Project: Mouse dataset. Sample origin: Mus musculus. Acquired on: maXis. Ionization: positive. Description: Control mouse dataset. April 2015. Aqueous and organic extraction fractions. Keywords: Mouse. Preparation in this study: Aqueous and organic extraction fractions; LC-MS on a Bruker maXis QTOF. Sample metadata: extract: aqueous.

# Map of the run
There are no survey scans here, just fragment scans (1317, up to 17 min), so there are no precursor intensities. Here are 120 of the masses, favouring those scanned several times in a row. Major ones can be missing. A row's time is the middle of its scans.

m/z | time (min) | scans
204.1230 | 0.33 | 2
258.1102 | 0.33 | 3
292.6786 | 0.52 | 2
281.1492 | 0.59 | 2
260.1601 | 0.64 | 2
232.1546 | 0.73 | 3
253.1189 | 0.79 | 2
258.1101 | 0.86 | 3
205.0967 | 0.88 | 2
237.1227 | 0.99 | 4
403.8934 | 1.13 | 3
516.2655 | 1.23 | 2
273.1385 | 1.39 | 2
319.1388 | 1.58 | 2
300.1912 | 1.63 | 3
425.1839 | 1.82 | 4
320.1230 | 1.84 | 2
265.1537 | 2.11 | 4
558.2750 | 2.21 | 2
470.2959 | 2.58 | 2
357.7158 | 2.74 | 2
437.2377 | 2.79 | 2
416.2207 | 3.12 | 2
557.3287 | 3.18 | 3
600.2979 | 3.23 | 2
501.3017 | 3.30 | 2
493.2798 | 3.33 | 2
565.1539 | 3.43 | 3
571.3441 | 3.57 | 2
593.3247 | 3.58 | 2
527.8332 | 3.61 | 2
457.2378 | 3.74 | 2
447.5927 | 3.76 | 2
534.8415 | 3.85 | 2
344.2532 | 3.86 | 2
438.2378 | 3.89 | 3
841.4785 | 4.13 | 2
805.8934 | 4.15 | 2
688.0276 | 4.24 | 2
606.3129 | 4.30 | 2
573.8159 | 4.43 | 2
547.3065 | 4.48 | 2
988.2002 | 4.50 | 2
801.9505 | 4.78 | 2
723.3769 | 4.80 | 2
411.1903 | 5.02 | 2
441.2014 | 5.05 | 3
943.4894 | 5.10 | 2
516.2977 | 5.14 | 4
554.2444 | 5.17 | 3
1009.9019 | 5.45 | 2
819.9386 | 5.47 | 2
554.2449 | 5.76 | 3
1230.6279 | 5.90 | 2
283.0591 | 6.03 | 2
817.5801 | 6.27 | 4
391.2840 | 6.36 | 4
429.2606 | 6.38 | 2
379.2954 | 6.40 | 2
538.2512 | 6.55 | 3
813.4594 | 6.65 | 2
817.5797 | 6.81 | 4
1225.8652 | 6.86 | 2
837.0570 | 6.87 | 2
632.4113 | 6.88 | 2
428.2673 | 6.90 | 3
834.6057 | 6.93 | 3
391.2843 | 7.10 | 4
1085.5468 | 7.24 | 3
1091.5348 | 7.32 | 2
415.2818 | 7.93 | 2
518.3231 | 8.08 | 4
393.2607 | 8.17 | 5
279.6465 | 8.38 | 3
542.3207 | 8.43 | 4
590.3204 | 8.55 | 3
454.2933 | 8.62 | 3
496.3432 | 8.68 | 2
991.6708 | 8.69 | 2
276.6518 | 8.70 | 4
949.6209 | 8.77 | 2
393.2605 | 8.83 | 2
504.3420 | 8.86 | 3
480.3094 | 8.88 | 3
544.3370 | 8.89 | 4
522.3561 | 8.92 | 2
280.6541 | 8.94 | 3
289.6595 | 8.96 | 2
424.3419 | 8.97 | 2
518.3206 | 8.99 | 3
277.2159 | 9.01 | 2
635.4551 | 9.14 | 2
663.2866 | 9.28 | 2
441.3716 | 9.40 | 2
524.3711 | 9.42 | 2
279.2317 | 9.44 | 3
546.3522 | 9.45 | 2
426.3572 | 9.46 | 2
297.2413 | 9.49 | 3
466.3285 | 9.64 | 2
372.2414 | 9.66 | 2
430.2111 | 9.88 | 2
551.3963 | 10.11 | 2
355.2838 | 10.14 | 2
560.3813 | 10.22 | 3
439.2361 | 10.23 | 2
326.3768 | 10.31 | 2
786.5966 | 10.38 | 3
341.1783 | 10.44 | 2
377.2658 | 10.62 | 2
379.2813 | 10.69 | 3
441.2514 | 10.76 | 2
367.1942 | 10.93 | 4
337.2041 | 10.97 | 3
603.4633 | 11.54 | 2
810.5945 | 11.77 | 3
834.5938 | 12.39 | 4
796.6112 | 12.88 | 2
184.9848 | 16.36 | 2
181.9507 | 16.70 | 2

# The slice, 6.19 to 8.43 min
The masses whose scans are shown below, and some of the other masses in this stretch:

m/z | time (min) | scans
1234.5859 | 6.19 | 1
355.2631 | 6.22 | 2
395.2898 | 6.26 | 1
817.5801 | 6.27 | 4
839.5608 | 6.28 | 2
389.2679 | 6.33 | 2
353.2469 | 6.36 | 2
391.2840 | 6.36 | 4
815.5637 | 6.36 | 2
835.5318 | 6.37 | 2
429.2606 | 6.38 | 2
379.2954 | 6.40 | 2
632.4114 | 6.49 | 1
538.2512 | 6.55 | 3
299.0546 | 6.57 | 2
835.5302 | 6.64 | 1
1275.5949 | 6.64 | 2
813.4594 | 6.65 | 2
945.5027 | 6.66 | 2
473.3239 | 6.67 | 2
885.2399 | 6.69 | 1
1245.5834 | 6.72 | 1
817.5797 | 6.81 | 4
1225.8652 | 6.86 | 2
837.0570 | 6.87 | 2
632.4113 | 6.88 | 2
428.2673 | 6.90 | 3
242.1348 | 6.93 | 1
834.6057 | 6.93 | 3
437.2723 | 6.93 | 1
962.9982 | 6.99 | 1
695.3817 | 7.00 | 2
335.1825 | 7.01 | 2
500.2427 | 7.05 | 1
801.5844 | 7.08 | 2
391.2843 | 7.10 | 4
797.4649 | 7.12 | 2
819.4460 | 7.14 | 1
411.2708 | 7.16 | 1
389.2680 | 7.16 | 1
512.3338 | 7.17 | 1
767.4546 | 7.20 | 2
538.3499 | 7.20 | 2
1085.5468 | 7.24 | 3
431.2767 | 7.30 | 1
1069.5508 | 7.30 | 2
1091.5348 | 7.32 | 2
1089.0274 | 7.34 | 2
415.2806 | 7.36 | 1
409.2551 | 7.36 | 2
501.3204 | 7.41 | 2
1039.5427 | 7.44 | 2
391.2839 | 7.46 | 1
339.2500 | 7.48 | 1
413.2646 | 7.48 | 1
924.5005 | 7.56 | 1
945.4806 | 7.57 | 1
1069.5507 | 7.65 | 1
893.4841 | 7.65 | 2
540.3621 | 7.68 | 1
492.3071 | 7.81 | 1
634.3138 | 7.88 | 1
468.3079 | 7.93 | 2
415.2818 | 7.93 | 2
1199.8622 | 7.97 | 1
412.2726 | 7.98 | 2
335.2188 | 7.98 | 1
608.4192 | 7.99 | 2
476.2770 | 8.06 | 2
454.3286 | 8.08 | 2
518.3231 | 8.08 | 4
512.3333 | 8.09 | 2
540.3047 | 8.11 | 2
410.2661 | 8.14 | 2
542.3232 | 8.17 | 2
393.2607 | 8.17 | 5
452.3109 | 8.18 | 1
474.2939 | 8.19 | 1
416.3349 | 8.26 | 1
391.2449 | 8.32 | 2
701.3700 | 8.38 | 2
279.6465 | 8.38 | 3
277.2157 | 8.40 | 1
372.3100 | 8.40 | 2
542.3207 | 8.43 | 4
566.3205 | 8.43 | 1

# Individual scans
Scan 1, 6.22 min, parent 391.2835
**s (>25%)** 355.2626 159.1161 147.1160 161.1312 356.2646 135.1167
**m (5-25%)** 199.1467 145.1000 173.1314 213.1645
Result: Likely formula C24H38O4 ([M+H]+, ion C24H39O4+). Likely class: Steroids and steroid derivatives.
Peak assignments:
  135.1167: C10H15+
  145.1000: C11H13+
  147.1160: C11H15+
  159.1161: C12H15+
  161.1312: C12H17+
  173.1314: C13H17+
  199.1467: C15H19+
  213.1645: C16H21+
  355.2626: C24H35O2+
Chance of each structure:
  CC(CCC(=O)O)C1CCC2C3CC(=O)C4CC(O)CCC4(C)C3CCC12C as [M+H]+, p=16%
  3beta,7beta-Dihydroxychol-5-en-24-oic Acid, CC(CCC(=O)O)C1CCC2C3C(O)C=C4CC(O)CCC4(C)C3CCC12C as [M+H]+, p=6%
  Muricholic acid, CC(CCC(=O)O)C1CCC2C3C(O)C(O)C4CC(O)CCC4(C)C3CCC12C as [M+H-H2O]+, p=4%
  12alpha-hydroxy-3-oxo-5beta-cholan-24-oate, CC(CCC(=O)O)C1CCC2C3CCC4CC(=O)CCC4(C)C3CC(O)C12C as [M+H]+, p=4%
  other, p=70%

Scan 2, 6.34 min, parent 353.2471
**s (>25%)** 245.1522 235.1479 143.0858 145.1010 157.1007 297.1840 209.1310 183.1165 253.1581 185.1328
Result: The ion is C24H33O2+.
Peak assignments:
  143.0858: C11H11+
  145.1010: C11H13+
  157.1007: C12H13+
  183.1165: C14H15+
  185.1328: C14H17+
  209.1310: C16H17+
  235.1479: C18H19+
  245.1522: C16H21O2+
  253.1581: C18H21O+
  297.1840: C20H25O2+

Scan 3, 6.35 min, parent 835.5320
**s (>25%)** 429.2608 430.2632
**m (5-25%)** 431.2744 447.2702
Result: The ion is C48H76NaO10+. Likely class: Steroids and steroid derivatives.

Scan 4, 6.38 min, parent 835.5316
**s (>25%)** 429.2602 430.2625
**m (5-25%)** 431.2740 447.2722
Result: The ion is C48H76NaO10+.

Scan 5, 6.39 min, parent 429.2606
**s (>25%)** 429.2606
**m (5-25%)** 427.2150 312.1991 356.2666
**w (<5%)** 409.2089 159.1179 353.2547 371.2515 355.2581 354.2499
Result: The ion is C24H38NaO5+. A better scan would help confirm this.

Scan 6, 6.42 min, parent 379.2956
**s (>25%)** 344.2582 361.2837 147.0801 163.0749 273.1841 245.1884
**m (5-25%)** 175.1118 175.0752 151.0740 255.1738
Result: Likely formula C22H38N2O3 ([M+H]+, ion C22H39N2O3+). A better scan would help confirm this.
Peak assignments:
  147.0801: C10H11O+
  163.0749: C10H11O2+
  175.0752: C11H11O2+
  175.1118: C12H15O+
  245.1884: C17H25O+
  344.2582: C22H34NO2+
  361.2837: C22H37N2O2+

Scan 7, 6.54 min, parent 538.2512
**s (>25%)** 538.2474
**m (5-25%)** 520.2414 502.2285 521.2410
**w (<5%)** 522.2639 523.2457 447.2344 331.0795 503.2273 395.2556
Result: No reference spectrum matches. Formula: undetermined. Losses from the precursor: H2O to 520.2414, 2 H2O to 502.2285.

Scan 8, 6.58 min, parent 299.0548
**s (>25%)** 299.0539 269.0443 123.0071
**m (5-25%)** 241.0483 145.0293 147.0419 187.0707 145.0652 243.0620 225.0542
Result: Tentative composition C16H11O6+.

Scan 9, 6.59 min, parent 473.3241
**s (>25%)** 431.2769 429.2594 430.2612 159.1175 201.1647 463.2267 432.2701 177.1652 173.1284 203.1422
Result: Tentative composition C29H45O5+. Much of the strong signal is not assigned to this ion.

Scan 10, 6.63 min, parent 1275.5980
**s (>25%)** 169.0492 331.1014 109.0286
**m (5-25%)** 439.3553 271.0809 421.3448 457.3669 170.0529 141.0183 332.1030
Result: [M+H]+ of C61H94O28; probably Soyasaponin Af, CC(=O)OCC1OC(OC2C(O)COC(OC3C(O)C(C)(C)CC4C5=CCC6C7(C)CCC(OC8OC(C(=O)O)C(O)C(O)C8OC8OC(CO)C(O)C(O)C8O)C(C)(CO)C7CCC6(C)C5(C)CCC43C)C2O)C(OC(C)=O)C(OC(C)=O)C1OC(C)=O or a near isomer. Likely class: Organooxygen compounds.
Peak assignments:
  109.0286: C6H5O2+
  141.0183: C6H5O4+
  169.0492: C8H9O4+
  271.0809: C12H15O7+
  331.1014: C14H19O9+
  421.3448: C30H45O+
  439.3553: C30H47O2+
  457.3669: C30H49O3+

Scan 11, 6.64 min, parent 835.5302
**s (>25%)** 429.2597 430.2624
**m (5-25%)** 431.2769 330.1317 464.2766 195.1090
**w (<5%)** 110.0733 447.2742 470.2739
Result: Tentative composition C48H76NaO10+.
Peak assignments:
  447.2742: C26H39O6+

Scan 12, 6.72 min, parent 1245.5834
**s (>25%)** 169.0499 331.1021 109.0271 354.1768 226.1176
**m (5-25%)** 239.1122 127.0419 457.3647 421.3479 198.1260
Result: Tentative composition C60H93O27+.
Peak assignments:
  169.0499: C8H9O4+
  239.1122: C9H19O7+
  331.1021: C14H19O9+
  421.3479: C30H45O+
  457.3647: C30H49O3+
Chance of each structure for C60H92O27 [M+H]+:
  Soyasaponin Ah, CC(=O)OCC1OC(OC2C(O)COC(OC3C(O)C(C)(C)CC4C5=CCC6C7(C)CCC(OC8OC(C(=O)O)C(O)C(O)C8OC8OCC(O)C(O)C8O)C(C)(CO)C7CCC6(C)C5(C)CCC43C)C2O)C(OC(C)=O)C(OC(C)=O)C1OC(C)=O, p=12%
  other, p=88%

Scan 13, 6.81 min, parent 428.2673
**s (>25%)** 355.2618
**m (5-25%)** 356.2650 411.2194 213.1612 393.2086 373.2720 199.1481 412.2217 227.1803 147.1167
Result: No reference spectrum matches. Formula: undetermined. Fragments with one fitting formula: 147.1167 C11H15+.

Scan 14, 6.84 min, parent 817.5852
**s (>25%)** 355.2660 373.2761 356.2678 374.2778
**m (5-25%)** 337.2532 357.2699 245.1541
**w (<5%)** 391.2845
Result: Tentative composition C48H81O10+. A better scan would help confirm this.

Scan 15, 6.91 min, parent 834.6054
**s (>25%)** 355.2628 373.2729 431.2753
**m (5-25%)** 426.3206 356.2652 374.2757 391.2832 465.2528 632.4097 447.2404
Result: The ion is C48H84NO10+. Likely class: Steroids and steroid derivatives.
Peak assignments:
  355.2628: C24H35O2+
  373.2729: C24H37O3+
  391.2832: C24H39O4+
  426.3206: C24H44NO5+
  431.2753: C33H35+

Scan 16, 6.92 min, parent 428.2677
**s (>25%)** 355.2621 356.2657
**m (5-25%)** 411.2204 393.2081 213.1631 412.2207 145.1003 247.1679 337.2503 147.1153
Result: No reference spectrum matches. Formula: undetermined. Fragments with one fitting formula: 145.1003 C11H13+.

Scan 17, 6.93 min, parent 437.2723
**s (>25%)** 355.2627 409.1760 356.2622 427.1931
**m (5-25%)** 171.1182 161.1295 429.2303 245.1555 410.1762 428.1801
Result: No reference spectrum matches. Formula: undetermined.

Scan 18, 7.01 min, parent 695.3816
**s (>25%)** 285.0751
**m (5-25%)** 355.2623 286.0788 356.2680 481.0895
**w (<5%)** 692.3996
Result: Formula only (level 4): C39H47FN8O3, [M+H]+.

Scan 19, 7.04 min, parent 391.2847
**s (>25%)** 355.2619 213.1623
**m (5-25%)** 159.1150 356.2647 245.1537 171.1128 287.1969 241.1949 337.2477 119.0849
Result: The ion is C24H39O4+. A better scan would help confirm this.

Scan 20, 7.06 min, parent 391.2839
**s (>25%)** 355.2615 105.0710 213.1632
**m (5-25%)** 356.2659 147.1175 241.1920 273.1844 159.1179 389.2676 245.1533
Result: The ion is C24H39O4+. A better scan would help confirm this.

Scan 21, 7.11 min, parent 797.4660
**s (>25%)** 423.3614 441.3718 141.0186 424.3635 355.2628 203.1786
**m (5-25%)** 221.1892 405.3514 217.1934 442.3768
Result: Tentatively Soyasaponin III, CC1(C)CC(O)C2(C)CCC3(C)C(=CCC4C5(C)CCC(OC6OC(C(=O)O)C(O)C(O)C6OC6OC(CO)C(O)C(O)C6O)C(C)(CO)C5CCC43C)C2C1 or a related isomer (C42H68O14, [M+H]+).
Peak assignments:
  141.0186: C6H5O4+
  203.1786: C15H23+
  217.1934: C16H25+
  221.1892: C15H25O+
  355.2628: C24H35O2+
  405.3514: C30H45+
  423.3614: C30H47O+
  441.3718: C30H49O2+

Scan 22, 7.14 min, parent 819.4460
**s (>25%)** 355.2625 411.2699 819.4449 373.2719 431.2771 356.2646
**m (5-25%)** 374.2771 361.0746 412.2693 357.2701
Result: Elutes with scan 21, and the two masses fit one molecule, C42H68O14, as [M+H]+ there and [M+Na]+ here. So this ion is probably C42H68NaO14+.

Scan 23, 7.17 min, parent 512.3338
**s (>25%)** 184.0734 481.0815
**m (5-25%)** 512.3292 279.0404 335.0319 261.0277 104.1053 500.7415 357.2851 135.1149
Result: Tentative composition C24H51NO8P+.

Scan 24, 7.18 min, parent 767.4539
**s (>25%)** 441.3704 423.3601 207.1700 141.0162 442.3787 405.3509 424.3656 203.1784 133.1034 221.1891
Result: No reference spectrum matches. Formula: undetermined.

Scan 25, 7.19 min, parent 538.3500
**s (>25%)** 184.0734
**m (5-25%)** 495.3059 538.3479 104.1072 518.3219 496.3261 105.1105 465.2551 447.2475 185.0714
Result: Likely formula C26H52NO8P ([M+H]+, ion C26H53NO8P+).
Peak assignments:
  104.1072: C5H14NO+
  184.0734: C5H15NO4P+
  495.3059: C24H48O8P+
  538.3479: C26H53NO8P+ precursor

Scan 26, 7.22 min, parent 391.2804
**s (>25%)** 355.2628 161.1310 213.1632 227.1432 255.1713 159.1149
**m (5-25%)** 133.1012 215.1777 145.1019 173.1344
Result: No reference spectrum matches. Formula: undetermined. Fragments with one fitting formula: 145.1019 C11H13+, 133.1012 C10H13+.

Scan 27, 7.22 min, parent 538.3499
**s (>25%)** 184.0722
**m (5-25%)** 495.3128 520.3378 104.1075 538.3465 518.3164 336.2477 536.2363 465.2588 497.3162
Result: Likely the lipid LPC 18:1;O (C26H52NO8P, [M+H]+).
Peak assignments:
  104.1075: C5H14NO+
  184.0722: C5H15NO4P+
  465.2588: C22H42O8P+
  520.3378: C26H51NO7P+
  538.3465: C26H53NO8P+ precursor

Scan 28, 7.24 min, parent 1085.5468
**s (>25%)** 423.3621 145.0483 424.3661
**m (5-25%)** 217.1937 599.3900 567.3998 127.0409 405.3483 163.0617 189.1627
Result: Tentatively CC1=C(O)C(=O)CC(OC2CC(C)(C)CC3C4=CCC5C6(C)CCC(OC7OC(C(=O)O)C(O)C(O)C7OC7OC(CO)C(O)C(O)C7OC7OC(CO)C(O)C(O)C7O)C(C)(CO)C6CCC5(C)C4(C)CCC23C)O1 or a related isomer (C54H84O22, [M+H]+). Likely class: Prenol lipids.
Peak assignments:
  145.0483: C6H9O4+
  189.1627: C14H21+
  217.1937: C16H25+
  405.3483: C30H45+
  423.3621: C30H47O+
  599.3900: C36H55O7+

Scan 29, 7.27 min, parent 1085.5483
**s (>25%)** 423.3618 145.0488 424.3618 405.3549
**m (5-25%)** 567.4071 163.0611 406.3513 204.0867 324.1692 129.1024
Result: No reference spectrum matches. Formula: undetermined.

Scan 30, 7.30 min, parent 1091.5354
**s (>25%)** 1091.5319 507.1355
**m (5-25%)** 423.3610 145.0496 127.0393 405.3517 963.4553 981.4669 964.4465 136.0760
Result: [M+Na]+ of C54H84O21; probably Soyasaponin bg, CC1=C(O)C(=O)CC(OC2CC(C)(C)CC3C4=CCC5C6(C)CCC(OC7OC(C(=O)O)C(O)C(O)C7OC7OC(CO)C(O)C(O)C7OC7OC(C)C(O)C(O)C7O)C(C)(CO)C6CCC5(C)C4(C)CCC23C)O1 or a near isomer.
Peak assignments:
  127.0393: C6H7O3+
  145.0496: C6H9O4+
  405.3517: C30H45+
  1091.5319: C54H84NaO21+ precursor
Chance of each structure for C54H84O21 [M+Na]+:
  Soyasaponin bg, CC1=C(O)C(=O)CC(OC2CC(C)(C)CC3C4=CCC5C6(C)CCC(OC7OC(C(=O)O)C(O)C(O)C7OC7OC(CO)C(O)C(O)C7OC7OC(C)C(O)C(O)C7O)C(C)(CO)C6CCC5(C)C4(C)CCC23C)O1, p=47%
  other, p=53%

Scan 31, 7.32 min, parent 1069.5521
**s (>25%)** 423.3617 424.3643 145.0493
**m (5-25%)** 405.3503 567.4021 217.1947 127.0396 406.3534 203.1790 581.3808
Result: Comes out with scan 30, and the two masses fit one molecule, C54H84O21, as [M+Na]+ there and [M+H]+ here. [M+H]+ of C54H84O21; probably Soyasaponin bg, CC1=C(O)C(=O)CC(OC2CC(C)(C)CC3C4=CCC5C6(C)CCC(OC7OC(C(=O)O)C(O)C(O)C7OC7OC(CO)C(O)C(O)C7OC7OC(C)C(O)C(O)C7O)C(C)(CO)C6CCC5(C)C4(C)CCC23C)O1 or a near isomer.
Peak assignments:
  127.0396: C6H7O3+
  145.0493: C6H9O4+
  203.1790: C15H23+
  217.1947: C16H25+
  405.3503: C30H45+
  423.3617: C30H47O+

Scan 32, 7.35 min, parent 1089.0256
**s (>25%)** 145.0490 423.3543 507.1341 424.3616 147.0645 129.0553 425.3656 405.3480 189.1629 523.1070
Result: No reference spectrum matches. Formula: undetermined. Fragments with one fitting formula: 129.0553 C6H9O3+.

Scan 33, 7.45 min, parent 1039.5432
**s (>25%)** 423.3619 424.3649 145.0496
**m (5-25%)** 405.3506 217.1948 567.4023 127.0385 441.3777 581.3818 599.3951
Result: [M+H]+ of C53H82O20; probably 3-Rha(1-2)Ara(1-2)GluA-22-DDMP Soyasaponenol B (NMR), CC1=C(O)C(=O)CC(OC2CC(C)(C)CC3C4=CCC5C6(C)CCC(OC7OC(C(=O)O)C(O)C(O)C7OC7OCC(O)C(O)C7OC7OC(C)C(O)C(O)C7O)C(C)(CO)C6CCC5(C)C4(C)CCC23C)O1 or a near isomer. Likely class: Organooxygen compounds.
Peak assignments:
  127.0385: C6H7O3+
  145.0496: C6H9O4+
  217.1948: C16H25+
  405.3506: C30H45+
  423.3619: C30H47O+
  581.3818: C36H53O6+

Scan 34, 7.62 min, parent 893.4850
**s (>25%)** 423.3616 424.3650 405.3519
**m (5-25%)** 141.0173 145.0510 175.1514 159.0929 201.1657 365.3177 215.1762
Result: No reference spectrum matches. Formula: undetermined.

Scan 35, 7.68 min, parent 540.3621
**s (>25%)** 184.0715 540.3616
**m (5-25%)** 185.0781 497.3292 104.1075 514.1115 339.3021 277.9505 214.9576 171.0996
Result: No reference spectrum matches. Formula: undetermined. Fragments with one fitting formula: 104.1075 C5H14NO+.

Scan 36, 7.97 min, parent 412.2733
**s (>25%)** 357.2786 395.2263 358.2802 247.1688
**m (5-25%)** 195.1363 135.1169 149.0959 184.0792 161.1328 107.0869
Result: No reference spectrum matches. Formula: undetermined. Fragments with one fitting formula: 161.1328 C12H17+, 135.1169 C10H15+.

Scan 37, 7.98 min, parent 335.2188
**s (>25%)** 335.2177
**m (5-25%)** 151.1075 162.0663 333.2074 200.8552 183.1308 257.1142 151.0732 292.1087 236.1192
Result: Tentative composition C18H32NaO4+.

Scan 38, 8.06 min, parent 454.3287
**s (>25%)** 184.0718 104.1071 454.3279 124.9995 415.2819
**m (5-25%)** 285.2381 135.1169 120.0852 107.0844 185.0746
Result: Tentatively the lipid LPC O-14:0 (C22H48NO6P, [M+H]+). A better scan would help confirm this.
Peak assignments:
  104.1071: C5H14NO+
  107.0844: C8H11+
  124.9995: C2H6O4P+
  135.1169: C10H15+
  184.0718: C5H15NO4P+
  454.3279: C22H49NO6P+ precursor

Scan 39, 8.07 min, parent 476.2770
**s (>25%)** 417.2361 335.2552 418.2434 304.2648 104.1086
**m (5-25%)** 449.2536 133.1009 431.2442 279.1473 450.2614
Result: Tentative composition C23H43NO7P+.

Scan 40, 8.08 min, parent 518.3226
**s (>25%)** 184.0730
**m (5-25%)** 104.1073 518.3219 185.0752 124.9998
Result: lysophosphatidylcholine; LPC 18:3; C26H48NO7P; [M+H]+.
Peak assignments:
  104.1073: C5H14NO+
  124.9998: C2H6O4P+
  184.0730: C5H15NO4P+
  518.3219: C26H49NO7P+ precursor

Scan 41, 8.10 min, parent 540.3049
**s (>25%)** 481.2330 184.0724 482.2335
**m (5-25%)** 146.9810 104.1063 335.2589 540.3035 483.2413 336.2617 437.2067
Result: Comes out with scan 40, and the two masses fit one molecule, C26H48NO7P, as [M+H]+ there and [M+Na]+ here. Likely the lipid LPC 18:3 (C26H48NO7P, [M+Na]+).
Peak assignments:
  104.1063: C5H14NO+
  146.9810: C2H5NaO4P+
  335.2589: C21H35O3+
  437.2067: C21H35NaO6P+
  481.2330: C23H39NaO7P+
  540.3035: C26H48NNaO7P+ precursor

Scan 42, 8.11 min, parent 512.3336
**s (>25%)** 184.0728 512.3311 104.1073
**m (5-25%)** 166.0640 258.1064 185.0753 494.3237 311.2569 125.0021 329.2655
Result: Likely formula C24H50NO8P ([M+H]+, ion C24H51NO8P+).
Peak assignments:
  104.1073: C5H14NO+
  166.0640: C12H8N+
  184.0728: C5H15NO4P+
  311.2569: C19H35O3+
  494.3237: C24H49NO7P+
  512.3311: C24H51NO8P+ precursor

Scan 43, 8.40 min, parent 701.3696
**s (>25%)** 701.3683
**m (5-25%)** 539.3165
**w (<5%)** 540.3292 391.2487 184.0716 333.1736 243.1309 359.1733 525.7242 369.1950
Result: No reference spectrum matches. Tentative formulas, best first: C41H48F3N4O3+ 0.49. Losses from the precursor: C6H10O5 to 539.3165.

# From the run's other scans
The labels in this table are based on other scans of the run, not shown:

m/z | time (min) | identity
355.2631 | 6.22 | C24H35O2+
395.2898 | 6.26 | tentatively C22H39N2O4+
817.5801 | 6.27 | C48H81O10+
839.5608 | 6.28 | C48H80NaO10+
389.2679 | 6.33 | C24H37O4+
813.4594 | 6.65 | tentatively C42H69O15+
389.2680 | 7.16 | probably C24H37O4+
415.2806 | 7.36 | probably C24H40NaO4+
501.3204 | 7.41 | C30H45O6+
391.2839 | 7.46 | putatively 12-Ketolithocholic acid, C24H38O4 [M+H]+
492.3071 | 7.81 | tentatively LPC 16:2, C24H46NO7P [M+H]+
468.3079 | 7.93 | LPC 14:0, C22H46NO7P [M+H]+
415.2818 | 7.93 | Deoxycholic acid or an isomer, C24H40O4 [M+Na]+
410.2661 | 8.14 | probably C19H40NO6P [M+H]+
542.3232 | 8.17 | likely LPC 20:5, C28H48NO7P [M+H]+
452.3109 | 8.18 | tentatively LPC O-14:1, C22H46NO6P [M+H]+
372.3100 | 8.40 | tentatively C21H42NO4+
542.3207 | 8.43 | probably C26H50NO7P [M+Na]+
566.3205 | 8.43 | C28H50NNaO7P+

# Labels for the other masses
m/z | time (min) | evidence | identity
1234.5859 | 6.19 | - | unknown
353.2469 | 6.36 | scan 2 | C24H33O2+
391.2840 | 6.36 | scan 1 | probably C24H38O4 [M+H]+
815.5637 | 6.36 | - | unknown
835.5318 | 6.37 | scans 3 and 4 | C48H76NaO10+
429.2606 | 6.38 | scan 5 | probably C24H38NaO5+
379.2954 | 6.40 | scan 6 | probably C22H38N2O3 [M+H]+
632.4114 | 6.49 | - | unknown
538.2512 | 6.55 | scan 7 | unknown
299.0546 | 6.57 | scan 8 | tentatively C16H11O6+
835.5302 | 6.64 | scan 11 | tentatively C48H76NaO10+
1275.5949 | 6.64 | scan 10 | likely Soyasaponin Af or an isomer, C61H94O28 [M+H]+
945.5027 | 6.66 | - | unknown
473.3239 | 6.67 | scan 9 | tentatively C29H45O5+ (the spectrum may be mixed)
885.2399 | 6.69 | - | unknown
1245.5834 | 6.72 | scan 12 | tentatively C60H93O27+
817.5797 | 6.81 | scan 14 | tentatively C48H81O10+
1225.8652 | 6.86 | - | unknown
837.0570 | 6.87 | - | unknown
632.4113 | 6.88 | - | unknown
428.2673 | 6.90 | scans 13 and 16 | unknown
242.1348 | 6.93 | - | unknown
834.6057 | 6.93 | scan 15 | C48H84NO10+
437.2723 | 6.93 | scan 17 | unknown
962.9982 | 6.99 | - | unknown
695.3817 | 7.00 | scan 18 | probably C39H47FN8O3 [M+H]+
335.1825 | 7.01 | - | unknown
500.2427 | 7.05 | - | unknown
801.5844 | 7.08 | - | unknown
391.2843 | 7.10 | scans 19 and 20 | probably C24H39O4+
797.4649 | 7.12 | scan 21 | tentatively Soyasaponin III or an isomer, C42H68O14 [M+H]+
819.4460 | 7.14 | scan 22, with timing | probably [M+Na]+ of the molecule that gives 797.4649 (tentatively Soyasaponin III or an isomer)
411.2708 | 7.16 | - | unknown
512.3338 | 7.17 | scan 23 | tentatively C24H51NO8P+
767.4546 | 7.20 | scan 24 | unknown
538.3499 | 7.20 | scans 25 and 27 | likely LPC 18:1;O, C26H52NO8P [M+H]+
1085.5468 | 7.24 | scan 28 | tentatively CC1=C(O)C(=O)CC(OC2CC(C)(C)CC3C4=CCC5C6(C)CCC(OC7OC(C(=O)O)C(O)C(O)C7OC7OC(CO)C(O)C(O)C7OC7OC(CO)C(O)C(O)C7O)C(C)(CO)C6CCC5(C)C4(C)CCC23C)O1 or an isomer, C54H84O22 [M+H]+
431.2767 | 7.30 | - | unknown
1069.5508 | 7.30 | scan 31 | likely Soyasaponin bg or an isomer, C54H84O21 [M+H]+
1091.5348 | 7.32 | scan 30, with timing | probably [M+Na]+ of the molecule that gives 1069.5508 (likely Soyasaponin bg or an isomer)
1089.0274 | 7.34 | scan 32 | unknown
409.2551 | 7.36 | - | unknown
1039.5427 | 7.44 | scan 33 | likely 3-Rha(1-2)Ara(1-2)GluA-22-DDMP Soyasaponenol B (NMR) or an isomer, C53H82O20 [M+H]+
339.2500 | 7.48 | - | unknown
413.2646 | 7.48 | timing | probably [M+Na]+ of the molecule that gives 391.2839 (putatively 12-Ketolithocholic acid)
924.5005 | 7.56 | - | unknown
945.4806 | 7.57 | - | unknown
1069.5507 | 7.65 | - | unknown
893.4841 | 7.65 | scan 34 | unknown
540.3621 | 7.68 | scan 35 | unknown
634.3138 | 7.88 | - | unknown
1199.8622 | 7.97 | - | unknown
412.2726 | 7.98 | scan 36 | unknown
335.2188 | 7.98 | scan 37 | tentatively C18H32NaO4+
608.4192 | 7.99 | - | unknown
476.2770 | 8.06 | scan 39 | tentatively C23H43NO7P+
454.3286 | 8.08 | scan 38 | tentatively LPC O-14:0, C22H48NO6P [M+H]+
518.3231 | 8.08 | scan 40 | LPC 18:3, C26H48NO7P [M+H]+
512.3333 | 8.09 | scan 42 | probably C24H50NO8P [M+H]+
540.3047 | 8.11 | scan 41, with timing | probably [M+Na]+ of the molecule that gives 518.3231 (LPC 18:3)
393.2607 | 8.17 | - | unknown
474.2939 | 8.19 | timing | probably [M+Na]+ of the molecule that gives 452.3109 (tentatively LPC O-14:1)
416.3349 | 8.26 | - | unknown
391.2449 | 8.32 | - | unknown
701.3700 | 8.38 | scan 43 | unknown
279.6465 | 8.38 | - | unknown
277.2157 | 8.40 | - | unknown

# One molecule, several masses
- At 7.12 min, 2 masses probably come from one molecule, tentatively Soyasaponin III or an isomer (C42H68O14): 797.4649 [M+H]+ and 819.4460 [M+Na]+.
- At 7.30 min, 2 masses probably come from one molecule, likely Soyasaponin bg or an isomer (C54H84O21): 1069.5508 [M+H]+ and 1091.5348 [M+Na]+.
- At 7.46 min, 2 masses probably come from one molecule, putatively 12-Ketolithocholic acid (C24H38O4): 391.2839 [M+H]+ and 413.2646 [M+Na]+.
- At 8.08 min, 2 masses probably come from one molecule, LPC 18:3 (C26H48NO7P): 518.3231 [M+H]+ and 540.3047 [M+Na]+.
- At 8.18 min, 2 masses probably come from one molecule, tentatively LPC O-14:1 (C22H46NO6P): 452.3109 [M+H]+ and 474.2939 [M+Na]+.